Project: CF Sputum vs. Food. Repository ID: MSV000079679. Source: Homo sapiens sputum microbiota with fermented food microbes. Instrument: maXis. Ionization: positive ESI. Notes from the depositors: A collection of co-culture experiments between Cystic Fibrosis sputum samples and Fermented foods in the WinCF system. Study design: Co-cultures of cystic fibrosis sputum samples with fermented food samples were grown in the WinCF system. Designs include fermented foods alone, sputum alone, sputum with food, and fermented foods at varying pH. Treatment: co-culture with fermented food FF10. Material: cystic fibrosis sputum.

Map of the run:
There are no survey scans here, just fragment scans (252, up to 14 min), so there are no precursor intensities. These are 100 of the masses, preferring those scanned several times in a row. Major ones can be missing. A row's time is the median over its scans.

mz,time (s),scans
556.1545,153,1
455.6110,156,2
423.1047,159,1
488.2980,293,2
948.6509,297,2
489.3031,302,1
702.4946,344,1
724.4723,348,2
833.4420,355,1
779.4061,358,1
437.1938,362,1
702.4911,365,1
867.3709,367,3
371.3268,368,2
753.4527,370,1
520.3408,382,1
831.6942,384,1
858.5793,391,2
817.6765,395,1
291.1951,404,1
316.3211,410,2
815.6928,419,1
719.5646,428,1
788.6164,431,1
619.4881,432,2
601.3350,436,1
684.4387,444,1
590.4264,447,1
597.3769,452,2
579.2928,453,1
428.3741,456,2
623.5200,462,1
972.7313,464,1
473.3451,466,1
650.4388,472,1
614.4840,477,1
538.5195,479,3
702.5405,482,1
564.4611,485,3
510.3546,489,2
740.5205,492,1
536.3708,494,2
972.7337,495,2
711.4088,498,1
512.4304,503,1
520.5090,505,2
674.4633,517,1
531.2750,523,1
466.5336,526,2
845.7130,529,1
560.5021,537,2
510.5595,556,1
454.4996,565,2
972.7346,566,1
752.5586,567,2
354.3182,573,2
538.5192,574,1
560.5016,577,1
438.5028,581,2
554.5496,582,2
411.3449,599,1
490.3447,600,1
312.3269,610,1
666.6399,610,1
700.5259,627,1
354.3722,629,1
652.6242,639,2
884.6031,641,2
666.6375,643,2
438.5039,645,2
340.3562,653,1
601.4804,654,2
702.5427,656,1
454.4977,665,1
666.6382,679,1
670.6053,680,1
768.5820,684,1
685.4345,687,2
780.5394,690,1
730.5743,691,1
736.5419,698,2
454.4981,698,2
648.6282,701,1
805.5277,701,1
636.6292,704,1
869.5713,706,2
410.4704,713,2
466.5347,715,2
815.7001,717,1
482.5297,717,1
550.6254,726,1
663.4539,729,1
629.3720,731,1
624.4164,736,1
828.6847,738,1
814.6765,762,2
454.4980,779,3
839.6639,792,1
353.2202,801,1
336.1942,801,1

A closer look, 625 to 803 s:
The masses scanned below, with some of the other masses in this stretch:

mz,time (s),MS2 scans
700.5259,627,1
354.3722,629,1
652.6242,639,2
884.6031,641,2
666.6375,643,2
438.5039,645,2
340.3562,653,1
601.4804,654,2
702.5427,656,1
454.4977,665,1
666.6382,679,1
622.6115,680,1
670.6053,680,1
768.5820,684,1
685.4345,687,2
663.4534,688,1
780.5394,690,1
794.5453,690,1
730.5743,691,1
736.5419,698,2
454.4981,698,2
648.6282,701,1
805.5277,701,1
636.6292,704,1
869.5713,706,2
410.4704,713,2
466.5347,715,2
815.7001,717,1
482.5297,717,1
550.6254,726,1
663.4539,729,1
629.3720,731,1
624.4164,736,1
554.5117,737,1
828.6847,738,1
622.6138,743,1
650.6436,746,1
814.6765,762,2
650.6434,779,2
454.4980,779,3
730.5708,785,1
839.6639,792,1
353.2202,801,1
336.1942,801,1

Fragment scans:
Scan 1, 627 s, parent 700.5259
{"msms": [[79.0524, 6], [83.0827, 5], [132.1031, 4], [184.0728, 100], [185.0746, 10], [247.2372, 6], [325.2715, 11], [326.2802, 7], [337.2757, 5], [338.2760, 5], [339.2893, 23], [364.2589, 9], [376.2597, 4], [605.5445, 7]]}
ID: Tentative composition C39H75NO7P+. Likely class: Glycerophospholipids.
Peaks:
  339.2893 = C21H39O3+
  337.2757 = C21H37O3+

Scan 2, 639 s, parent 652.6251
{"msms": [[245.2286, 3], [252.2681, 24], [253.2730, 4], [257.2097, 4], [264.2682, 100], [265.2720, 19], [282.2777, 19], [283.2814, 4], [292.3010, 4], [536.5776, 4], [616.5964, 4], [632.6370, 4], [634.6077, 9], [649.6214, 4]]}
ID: Ion C41H82NO4+, likely [M+H]+ of C41H81NO4; structure open. Likely class: Sphingolipids.
Peaks:
  292.3010 = C20H38N+
  264.2682 = C18H34N+
  252.2681 = C17H34N+

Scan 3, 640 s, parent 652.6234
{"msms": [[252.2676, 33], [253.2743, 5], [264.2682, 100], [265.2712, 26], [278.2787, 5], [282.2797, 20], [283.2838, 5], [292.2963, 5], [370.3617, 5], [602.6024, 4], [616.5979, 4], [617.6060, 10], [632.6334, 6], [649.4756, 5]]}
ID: Ion C41H82NO4+, likely [M+H]+ of C41H81NO4; structure open. Likely class: Sphingolipids.
Peaks:
  282.2797 = C18H36NO+
  264.2682 = C18H34N+

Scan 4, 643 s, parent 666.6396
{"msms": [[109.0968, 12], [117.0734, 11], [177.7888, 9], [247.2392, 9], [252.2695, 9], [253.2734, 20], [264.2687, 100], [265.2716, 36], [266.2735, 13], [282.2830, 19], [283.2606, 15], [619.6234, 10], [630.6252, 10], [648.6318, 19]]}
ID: Probably Cer 42:1;O3, C42H83NO4, as [M+H]+.

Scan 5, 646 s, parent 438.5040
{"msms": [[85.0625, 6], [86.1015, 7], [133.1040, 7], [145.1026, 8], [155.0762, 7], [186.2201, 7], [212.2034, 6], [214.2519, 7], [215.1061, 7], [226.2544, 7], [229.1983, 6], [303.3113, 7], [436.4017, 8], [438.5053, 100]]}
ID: Tentative composition C30H64N+. This scan alone may not settle the call.

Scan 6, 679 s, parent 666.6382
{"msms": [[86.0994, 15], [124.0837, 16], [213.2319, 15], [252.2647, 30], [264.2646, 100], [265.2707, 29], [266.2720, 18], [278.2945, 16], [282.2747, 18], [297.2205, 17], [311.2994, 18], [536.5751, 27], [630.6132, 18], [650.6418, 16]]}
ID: Tentative composition C42H84NO4+. Some main peaks are unassigned, so the spectrum may be mixed.

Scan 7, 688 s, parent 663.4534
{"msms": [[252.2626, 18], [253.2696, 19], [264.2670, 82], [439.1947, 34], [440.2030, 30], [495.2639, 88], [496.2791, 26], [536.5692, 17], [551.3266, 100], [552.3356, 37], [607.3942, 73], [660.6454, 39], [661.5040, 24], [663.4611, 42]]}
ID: Likely Tris(2,4-di-tert-butylphenyl)phosphate, CC(C)(C)c1ccc(OP(=O)(Oc2ccc(C(C)(C)C)cc2C(C)(C)C)Oc2ccc(C(C)(C)C)cc2C(C)(C)C)c(C(C)(C)C)c1 or a close isomer (C42H63O4P, [M+H]+).

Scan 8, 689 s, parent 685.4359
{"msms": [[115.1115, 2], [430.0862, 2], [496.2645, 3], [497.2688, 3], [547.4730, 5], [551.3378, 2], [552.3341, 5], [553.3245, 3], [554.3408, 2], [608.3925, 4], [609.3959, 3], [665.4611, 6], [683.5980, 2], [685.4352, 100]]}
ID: Appears at about the same time as scan 7, and together they fit one molecule, C42H63O4P, as [M+H]+ there and [M+Na]+ here. That would make the ion C42H63NaO4P+.

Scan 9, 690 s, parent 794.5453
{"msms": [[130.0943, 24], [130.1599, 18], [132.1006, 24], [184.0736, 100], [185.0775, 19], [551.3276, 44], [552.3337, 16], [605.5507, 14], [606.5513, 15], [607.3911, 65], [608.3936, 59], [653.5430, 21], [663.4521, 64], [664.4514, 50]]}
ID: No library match. Formula: undetermined. By mass alone: 130.1599 C8H20N+.

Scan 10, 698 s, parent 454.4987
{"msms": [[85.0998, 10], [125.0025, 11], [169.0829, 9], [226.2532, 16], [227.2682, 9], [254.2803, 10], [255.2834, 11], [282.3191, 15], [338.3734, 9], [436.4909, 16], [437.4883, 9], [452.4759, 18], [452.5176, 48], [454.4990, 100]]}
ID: Tentative composition C30H64NO+. This scan alone may not settle the call.

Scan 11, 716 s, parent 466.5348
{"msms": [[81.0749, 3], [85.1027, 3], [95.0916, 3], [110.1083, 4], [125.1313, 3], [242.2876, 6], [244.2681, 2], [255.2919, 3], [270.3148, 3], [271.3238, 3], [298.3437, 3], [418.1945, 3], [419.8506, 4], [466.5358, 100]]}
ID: Tentative composition C32H68N+.

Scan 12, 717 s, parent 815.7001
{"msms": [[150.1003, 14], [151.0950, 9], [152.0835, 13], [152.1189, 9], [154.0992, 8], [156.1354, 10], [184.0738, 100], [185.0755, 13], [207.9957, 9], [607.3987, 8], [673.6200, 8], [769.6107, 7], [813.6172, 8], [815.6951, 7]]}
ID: Fragments are those of a sphingomyelin. Mass fits SM 42:1;O2, C47H95N2O6P, as [M+H]+. Only the total of carbons and double bonds is known.

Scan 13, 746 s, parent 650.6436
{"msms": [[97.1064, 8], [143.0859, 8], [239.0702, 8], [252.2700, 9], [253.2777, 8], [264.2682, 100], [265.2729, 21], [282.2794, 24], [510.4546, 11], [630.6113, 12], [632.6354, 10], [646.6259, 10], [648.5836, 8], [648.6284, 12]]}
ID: [M+H]+ of Cer 18:1;O2/24:0, C42H83NO3 (rule-based lipid annotation). Double-bond positions are not determined.
Peaks:
  632.6354 = C42H82NO2+ loss of H2O
  282.2794 = C18H36NO+
  264.2682 = C18H34N+
  252.2700 = C17H34N+
  143.0859 = C11H11+

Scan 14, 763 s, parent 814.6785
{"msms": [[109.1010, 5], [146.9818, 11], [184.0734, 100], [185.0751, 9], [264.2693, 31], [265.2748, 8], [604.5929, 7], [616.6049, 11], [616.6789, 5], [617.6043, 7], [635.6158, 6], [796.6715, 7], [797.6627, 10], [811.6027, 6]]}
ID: Probably SM 41:3;O2, C46H89N2O6P, as [M+NH4]+.
Peaks:
  796.6715 = C46H91N3O5P+ loss of H2O
  635.6158 = C45H79O+
  617.6043 = C45H77+
  616.6789 = C43H86N+
  616.6049 = C41H78NO2+
  264.2693 = C18H34N+
  109.1010 = C8H13+

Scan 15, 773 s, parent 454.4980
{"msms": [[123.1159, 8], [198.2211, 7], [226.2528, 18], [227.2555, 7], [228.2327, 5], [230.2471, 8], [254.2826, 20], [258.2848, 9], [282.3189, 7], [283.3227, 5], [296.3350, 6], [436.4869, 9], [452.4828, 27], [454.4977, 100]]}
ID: Tentative composition C30H64NO+.

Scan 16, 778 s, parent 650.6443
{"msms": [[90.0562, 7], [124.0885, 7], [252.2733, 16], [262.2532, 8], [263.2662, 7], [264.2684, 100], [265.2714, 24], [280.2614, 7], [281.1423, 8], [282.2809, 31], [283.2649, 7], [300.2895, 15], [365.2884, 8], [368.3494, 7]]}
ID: The fragments point to ceramide: Cer 18:1;O2/24:0, C42H83NO3, [M+H]+. Double-bond positions are not determined.
Peaks:
  300.2895 = C18H38NO2+
  283.2649 = C18H35O2+
  282.2809 = C18H36NO+
  264.2684 = C18H34N+
  262.2532 = C18H32N+

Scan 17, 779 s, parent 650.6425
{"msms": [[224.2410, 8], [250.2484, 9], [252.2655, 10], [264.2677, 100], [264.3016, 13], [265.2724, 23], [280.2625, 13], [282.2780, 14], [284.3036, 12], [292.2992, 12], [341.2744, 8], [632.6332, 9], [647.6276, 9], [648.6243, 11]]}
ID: Fragments are those of a ceramide. Mass fits Cer 18:1;O2/24:0, C42H83NO3, as [M+H]+. Double-bond positions are not determined.
Peaks:
  632.6332 = C42H82NO2+ loss of H2O
  292.2992 = C20H38N+
  280.2625 = C18H34NO+
  264.2677 = C18H34N+

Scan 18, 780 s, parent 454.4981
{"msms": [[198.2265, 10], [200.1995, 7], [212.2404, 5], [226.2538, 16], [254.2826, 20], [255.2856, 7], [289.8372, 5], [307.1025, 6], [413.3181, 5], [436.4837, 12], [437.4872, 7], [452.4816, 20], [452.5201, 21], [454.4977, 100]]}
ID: Tentative composition C30H64NO+.

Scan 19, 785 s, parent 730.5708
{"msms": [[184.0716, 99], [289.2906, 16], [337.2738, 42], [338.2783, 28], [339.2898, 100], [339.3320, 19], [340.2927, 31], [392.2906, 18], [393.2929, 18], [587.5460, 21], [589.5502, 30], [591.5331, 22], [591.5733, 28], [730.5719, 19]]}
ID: Tentative composition C41H81NO7P+. This scan alone may not settle the call.

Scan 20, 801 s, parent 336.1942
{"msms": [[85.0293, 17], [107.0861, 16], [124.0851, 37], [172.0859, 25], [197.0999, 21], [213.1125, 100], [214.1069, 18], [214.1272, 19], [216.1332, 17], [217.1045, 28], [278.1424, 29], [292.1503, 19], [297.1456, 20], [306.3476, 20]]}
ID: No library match. Formula: undetermined. By mass alone: 107.0861 C8H11+, 85.0293 C4H5O2+.

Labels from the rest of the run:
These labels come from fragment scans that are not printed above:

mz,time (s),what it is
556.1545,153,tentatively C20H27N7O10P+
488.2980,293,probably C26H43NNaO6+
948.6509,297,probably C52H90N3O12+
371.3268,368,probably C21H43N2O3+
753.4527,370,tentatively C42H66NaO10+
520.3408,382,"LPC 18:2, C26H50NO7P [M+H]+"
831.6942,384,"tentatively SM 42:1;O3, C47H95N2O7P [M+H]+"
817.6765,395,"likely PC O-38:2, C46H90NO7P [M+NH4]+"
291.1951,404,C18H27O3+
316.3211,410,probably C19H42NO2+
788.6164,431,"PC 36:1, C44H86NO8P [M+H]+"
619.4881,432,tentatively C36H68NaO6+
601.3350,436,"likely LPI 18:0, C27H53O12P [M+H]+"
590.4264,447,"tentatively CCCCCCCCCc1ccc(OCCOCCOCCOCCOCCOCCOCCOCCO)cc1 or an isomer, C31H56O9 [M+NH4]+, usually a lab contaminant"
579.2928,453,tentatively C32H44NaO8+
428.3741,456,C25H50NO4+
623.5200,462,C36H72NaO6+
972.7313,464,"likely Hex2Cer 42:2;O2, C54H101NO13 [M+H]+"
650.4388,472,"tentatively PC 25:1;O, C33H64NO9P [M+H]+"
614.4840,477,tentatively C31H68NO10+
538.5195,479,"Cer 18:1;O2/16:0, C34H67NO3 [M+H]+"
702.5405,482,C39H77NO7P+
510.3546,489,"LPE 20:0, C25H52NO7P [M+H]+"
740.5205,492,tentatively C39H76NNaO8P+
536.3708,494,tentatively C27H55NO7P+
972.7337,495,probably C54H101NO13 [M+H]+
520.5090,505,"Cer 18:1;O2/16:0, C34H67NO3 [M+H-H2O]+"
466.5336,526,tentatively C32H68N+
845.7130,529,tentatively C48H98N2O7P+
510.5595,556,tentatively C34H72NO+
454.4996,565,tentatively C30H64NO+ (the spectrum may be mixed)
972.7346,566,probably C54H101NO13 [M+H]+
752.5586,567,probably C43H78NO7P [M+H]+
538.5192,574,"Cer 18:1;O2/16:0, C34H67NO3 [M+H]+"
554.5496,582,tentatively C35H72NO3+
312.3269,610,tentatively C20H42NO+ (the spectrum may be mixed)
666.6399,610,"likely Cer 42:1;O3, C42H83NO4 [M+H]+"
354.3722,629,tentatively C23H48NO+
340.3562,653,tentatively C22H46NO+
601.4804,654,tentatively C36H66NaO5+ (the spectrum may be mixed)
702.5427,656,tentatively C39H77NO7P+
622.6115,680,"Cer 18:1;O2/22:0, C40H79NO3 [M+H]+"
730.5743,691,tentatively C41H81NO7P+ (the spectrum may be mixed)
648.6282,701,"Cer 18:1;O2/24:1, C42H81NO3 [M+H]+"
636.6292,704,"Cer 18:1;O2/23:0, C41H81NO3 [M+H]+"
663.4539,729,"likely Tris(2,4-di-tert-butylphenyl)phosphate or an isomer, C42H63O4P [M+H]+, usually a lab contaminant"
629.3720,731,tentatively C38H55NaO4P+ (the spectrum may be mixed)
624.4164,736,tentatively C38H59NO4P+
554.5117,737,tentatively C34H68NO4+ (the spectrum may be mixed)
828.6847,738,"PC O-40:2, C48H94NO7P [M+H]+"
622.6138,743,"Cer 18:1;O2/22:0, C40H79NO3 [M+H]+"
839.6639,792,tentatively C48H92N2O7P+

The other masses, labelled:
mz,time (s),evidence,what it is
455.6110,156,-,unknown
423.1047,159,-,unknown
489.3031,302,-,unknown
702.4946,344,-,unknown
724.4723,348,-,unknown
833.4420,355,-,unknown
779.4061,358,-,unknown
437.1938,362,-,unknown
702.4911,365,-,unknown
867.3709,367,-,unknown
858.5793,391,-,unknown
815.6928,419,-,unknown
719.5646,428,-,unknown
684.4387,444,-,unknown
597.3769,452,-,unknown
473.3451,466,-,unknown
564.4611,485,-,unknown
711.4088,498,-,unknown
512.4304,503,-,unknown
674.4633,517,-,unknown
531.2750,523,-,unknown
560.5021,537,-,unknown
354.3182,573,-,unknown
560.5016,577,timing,probably [M+Na]+ of the molecule that gives 538.5192 (Cer 18:1;O2/16:0)
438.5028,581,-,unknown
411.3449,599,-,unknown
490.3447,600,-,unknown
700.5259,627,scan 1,tentatively C39H75NO7P+
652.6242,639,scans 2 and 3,probably C41H81NO4 [M+H]+
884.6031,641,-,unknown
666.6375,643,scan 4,"likely Cer 42:1;O3, C42H83NO4 [M+H]+"
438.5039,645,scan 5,tentatively C30H64N+
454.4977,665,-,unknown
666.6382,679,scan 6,tentatively C42H84NO4+ (the spectrum may be mixed)
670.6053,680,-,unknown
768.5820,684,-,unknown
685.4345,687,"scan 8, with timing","probably [M+Na]+ of the molecule that gives 663.4534 (likely Tris(2,4-di-tert-butylphenyl)phosphate or an isomer), usually a lab contaminant"
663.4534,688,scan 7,"likely Tris(2,4-di-tert-butylphenyl)phosphate or an isomer, C42H63O4P [M+H]+, usually a lab contaminant"
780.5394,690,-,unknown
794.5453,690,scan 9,unknown
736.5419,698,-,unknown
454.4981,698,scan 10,tentatively C30H64NO+
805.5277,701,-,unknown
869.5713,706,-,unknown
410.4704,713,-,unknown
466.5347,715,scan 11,tentatively C32H68N+
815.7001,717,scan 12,"SM 42:1;O2, C47H95N2O6P [M+H]+"
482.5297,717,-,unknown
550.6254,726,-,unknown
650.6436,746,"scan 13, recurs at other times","Cer 18:1;O2/24:0, C42H83NO3 [M+H]+ (perhaps background, or a peak's tail)"
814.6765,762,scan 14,"likely SM 41:3;O2, C46H89N2O6P [M+NH4]+"
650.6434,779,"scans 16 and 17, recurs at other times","Cer 18:1;O2/24:0, C42H83NO3 [M+H]+ (perhaps background, or a peak's tail)"
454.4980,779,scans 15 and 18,tentatively C30H64NO+
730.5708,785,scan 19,tentatively C41H81NO7P+
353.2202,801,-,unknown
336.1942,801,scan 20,unknown

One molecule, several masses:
- At 574 s, 2 masses probably come from one molecule, Cer 18:1;O2/16:0 (C34H67NO3): 538.5192 [M+H]+ and 560.5016 [M+Na]+.
- At 688 s, 2 masses probably come from one molecule, likely Tris(2,4-di-tert-butylphenyl)phosphate or an isomer (C42H63O4P), usually a lab contaminant: 663.4534 [M+H]+ and 685.4345 [M+Na]+.